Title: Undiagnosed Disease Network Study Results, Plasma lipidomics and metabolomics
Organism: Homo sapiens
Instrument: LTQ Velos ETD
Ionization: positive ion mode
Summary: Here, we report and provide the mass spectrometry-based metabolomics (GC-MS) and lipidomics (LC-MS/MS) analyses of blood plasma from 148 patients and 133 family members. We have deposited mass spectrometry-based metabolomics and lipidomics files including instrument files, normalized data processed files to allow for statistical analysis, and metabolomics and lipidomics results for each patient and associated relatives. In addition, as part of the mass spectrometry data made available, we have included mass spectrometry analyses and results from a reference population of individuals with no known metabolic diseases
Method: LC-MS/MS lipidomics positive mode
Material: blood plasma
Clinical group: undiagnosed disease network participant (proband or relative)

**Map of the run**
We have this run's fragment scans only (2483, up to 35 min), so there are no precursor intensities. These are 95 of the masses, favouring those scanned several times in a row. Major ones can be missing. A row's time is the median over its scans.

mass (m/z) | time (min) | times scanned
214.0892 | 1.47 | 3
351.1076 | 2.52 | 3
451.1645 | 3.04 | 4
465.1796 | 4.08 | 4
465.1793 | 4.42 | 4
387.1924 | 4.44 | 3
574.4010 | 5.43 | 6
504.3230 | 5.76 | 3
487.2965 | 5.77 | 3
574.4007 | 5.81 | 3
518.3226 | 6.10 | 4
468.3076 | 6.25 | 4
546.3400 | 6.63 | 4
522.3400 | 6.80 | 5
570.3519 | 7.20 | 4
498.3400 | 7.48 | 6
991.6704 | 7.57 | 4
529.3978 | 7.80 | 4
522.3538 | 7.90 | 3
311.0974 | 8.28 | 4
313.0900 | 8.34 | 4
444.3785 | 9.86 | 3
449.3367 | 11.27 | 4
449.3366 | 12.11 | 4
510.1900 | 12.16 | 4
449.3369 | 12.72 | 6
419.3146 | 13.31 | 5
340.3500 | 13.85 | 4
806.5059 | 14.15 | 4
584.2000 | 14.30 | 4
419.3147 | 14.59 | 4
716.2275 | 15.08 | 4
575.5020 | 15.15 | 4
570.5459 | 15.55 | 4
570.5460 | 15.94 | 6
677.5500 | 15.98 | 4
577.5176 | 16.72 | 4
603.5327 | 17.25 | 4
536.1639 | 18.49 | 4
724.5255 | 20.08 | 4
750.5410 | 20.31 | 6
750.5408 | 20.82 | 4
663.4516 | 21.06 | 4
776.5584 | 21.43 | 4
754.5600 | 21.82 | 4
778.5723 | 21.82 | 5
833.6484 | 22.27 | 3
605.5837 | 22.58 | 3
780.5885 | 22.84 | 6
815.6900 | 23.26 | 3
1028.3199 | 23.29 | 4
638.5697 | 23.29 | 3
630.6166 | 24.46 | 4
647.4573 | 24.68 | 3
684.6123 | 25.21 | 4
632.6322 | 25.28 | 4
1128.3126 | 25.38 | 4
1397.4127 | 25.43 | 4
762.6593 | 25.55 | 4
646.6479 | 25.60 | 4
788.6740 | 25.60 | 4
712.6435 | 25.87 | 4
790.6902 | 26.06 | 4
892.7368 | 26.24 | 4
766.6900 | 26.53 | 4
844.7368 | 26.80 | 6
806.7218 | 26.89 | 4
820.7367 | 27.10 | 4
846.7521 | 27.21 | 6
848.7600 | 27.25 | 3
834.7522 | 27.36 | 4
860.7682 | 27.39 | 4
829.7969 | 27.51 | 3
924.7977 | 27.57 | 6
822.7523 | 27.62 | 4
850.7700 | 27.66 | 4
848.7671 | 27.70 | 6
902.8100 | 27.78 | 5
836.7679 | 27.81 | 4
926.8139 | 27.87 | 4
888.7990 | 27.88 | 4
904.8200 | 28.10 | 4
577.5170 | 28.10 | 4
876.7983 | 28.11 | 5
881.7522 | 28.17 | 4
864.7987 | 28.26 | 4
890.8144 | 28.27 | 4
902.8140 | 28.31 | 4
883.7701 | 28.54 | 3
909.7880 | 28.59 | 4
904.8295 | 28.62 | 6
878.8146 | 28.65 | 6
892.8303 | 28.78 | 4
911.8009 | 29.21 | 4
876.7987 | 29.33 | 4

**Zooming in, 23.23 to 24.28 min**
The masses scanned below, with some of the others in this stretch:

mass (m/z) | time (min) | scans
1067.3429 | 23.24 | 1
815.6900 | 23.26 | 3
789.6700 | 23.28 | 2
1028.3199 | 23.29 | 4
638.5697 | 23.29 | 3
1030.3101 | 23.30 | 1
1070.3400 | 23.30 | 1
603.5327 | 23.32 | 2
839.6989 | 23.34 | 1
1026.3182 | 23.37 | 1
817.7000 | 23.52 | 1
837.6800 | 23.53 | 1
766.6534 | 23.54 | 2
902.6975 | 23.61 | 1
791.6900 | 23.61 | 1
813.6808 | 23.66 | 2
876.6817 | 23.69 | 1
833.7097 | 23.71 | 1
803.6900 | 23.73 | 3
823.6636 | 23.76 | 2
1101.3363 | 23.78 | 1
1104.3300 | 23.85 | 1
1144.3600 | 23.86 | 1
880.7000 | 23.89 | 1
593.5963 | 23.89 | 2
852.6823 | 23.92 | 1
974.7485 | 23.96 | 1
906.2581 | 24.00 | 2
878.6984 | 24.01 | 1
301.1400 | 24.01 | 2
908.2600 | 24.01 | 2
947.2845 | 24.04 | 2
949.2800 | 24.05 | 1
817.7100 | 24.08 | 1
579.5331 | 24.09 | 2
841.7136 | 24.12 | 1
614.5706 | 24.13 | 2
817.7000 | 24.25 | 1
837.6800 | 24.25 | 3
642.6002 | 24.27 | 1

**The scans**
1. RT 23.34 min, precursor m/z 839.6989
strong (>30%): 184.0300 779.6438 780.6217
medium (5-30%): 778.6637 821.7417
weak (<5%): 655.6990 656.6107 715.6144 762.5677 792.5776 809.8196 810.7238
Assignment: Likely formula C49H95N2O6P ([M+H]+, ion C49H96N2O6P+). Likely class: Sphingolipids. A better scan would help confirm this.
Assigned peaks: 779.6438 C46H88N2O5P+ (loss of C3H8O)

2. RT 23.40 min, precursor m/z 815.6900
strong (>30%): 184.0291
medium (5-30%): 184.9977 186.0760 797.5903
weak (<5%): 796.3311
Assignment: A weak lead: SM 42:2;O2, C47H93N2O6P, [M+H]+. What was isolated is the M+2 isotope of that ion.

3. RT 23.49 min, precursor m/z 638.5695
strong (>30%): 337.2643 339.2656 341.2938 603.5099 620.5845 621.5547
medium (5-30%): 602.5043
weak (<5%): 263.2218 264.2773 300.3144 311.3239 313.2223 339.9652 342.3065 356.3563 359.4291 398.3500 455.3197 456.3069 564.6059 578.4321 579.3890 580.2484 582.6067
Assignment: Ion formula C39H76NO5+; adduct and structure open. A better scan would help confirm this.

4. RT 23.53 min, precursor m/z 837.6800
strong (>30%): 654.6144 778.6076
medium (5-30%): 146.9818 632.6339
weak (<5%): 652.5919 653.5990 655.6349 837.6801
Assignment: Probably SM 42:1;O2, C47H95N2O6P, as [M+Na]+.
Assigned peaks: 837.6801 precursor; 778.6076 C44H86NNaO6P+ (loss of C3H9N); 654.6144 C42H81NNaO2+; 632.6339 C42H82NO2+; 146.9818 C2H5NaO4P+

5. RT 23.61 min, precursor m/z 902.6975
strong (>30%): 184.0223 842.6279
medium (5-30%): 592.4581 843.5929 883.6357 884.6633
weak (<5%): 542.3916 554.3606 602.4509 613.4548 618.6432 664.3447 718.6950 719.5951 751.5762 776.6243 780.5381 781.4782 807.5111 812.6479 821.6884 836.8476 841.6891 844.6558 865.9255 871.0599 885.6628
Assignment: Best ion formula, uncertain: C54H97NO7P+. A better scan would help confirm this.

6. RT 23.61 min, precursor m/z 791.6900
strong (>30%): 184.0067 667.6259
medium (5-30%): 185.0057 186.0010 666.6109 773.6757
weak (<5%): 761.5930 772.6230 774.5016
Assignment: Best ion formula, uncertain: C45H94N2O6P+. What was isolated is the M+2 isotope of that ion.

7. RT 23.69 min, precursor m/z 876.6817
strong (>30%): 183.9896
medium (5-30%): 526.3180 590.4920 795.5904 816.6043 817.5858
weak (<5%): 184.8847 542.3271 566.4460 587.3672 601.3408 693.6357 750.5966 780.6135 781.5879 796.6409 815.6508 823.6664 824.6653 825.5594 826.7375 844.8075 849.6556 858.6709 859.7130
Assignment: Best ion formula, uncertain: C52H95NO7P+. A better scan would help confirm this. Some main peaks are unassigned, so the spectrum may be mixed.

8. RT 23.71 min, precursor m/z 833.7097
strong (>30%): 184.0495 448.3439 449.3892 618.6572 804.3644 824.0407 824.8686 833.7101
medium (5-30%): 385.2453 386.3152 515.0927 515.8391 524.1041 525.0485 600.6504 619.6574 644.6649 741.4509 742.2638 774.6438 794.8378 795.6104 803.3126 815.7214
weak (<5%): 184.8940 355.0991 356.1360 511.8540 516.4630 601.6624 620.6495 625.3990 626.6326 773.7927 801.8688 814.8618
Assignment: Best ion formula, uncertain: C47H98N2O7P+. A better scan would help confirm this.

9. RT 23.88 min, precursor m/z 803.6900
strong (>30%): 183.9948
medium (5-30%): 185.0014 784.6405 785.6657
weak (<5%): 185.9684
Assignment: Best ion formula, uncertain: C46H94N2O6P+. What was isolated is the M+2 isotope of that ion.

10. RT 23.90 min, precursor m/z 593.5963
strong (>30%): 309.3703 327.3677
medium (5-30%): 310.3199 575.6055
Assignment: Best ion formula, uncertain: C38H77N2O2+. A better scan would help confirm this. Some main peaks are unassigned, so the spectrum may be mixed.

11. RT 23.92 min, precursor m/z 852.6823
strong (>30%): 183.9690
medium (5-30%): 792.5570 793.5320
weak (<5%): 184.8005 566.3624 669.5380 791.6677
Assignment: Best ion formula, uncertain: C50H95NO7P+. A better scan would help confirm this. Some main peaks are unassigned, so the spectrum may be mixed.

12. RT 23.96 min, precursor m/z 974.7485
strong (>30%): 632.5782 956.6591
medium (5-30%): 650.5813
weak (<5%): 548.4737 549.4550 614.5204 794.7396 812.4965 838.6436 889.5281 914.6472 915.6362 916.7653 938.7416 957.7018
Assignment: Best ion formula, uncertain: C54H104NO13+. A better scan would help confirm this. Some main peaks are unassigned, so the spectrum may be mixed.

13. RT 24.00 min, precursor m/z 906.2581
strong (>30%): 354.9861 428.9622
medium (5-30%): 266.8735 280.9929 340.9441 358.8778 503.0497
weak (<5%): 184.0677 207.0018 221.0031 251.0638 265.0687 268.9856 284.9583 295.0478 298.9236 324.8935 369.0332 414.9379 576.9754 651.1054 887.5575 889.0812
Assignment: Reads as siloxane background ion. A better scan would help confirm this.

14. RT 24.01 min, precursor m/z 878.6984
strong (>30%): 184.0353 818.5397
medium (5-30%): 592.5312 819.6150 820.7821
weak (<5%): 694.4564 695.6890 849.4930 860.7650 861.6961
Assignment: Best ion formula, uncertain: C52H97NO7P+. A better scan would help confirm this.

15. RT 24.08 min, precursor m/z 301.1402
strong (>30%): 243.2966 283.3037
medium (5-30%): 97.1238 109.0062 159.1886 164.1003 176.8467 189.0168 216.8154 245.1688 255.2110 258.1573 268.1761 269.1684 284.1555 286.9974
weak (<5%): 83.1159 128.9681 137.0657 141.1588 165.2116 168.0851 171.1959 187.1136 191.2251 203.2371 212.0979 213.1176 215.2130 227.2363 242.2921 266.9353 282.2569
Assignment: Ion formula C16H22NaO4+; adduct and structure open. Another ion of the same compound would help confirm this.

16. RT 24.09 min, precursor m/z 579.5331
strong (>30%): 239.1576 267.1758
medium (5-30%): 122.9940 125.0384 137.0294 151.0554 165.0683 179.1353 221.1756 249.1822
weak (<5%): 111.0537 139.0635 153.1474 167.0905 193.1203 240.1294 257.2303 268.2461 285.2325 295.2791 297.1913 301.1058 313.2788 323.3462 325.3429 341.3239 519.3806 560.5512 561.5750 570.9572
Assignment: Ion formula C37H71O4+; adduct and structure open. A better scan would help confirm this.

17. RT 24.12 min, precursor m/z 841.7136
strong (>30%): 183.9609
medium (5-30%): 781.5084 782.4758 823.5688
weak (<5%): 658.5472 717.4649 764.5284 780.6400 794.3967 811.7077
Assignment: Best ion formula, uncertain: C49H98N2O6P+. A better scan would help confirm this. Some main peaks are unassigned, so the spectrum may be mixed.

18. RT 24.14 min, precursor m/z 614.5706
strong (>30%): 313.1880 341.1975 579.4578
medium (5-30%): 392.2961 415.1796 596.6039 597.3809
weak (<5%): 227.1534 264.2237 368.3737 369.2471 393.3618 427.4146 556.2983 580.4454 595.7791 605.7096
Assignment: Best ion formula, uncertain: C37H76NO5+. A better scan would help confirm this.

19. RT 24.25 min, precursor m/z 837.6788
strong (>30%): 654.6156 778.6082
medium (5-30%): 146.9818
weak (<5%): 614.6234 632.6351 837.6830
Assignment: Probably SM 42:1;O2, C47H95N2O6P, as [M+Na]+.
Assigned peaks: 837.6830 precursor; 778.6082 C44H86NNaO6P+ (loss of C3H9N); 146.9818 C2H5NaO4P+

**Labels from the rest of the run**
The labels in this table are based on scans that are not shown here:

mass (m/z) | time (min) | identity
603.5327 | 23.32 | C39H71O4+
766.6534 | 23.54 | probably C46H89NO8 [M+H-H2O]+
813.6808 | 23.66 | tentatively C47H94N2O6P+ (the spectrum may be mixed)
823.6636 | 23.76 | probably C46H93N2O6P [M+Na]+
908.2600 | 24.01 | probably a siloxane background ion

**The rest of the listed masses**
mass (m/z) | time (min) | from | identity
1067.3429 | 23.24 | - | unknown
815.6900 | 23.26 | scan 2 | perhaps an isotope peak of C47H94N2O6P+
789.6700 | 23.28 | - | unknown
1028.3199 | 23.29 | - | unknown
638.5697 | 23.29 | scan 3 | probably C39H76NO5+
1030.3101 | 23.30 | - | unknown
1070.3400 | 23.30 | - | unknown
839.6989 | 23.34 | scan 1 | probably C49H95N2O6P [M+H]+
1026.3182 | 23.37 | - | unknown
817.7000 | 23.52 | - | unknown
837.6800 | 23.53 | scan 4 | likely SM 42:1;O2, C47H95N2O6P [M+Na]+
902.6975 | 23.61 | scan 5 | tentatively C54H97NO7P+
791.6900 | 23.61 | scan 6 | perhaps an isotope peak of C45H94N2O6P+
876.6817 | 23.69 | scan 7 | tentatively C52H95NO7P+ (the spectrum may be mixed)
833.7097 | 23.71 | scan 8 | tentatively C47H98N2O7P+
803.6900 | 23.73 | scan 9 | perhaps an isotope peak of C46H94N2O6P+
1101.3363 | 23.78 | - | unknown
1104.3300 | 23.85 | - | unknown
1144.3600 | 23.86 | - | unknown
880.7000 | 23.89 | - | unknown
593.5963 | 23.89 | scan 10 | tentatively C38H77N2O2+ (the spectrum may be mixed)
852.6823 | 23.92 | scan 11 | tentatively C50H95NO7P+ (the spectrum may be mixed)
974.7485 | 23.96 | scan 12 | tentatively C54H104NO13+ (the spectrum may be mixed)
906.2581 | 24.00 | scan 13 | probably a siloxane background ion
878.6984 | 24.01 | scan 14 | tentatively C52H97NO7P+
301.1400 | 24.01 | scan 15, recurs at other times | probably C16H22NaO4+ (perhaps background, or a peak's tail)
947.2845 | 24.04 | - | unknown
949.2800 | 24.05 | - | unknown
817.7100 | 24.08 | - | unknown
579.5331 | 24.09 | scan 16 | probably C37H71O4+
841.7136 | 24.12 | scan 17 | tentatively C49H98N2O6P+ (the spectrum may be mixed)
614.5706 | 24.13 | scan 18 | tentatively C37H76NO5+
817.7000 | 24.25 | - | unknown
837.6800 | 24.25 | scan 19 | likely SM 42:1;O2, C47H95N2O6P [M+Na]+
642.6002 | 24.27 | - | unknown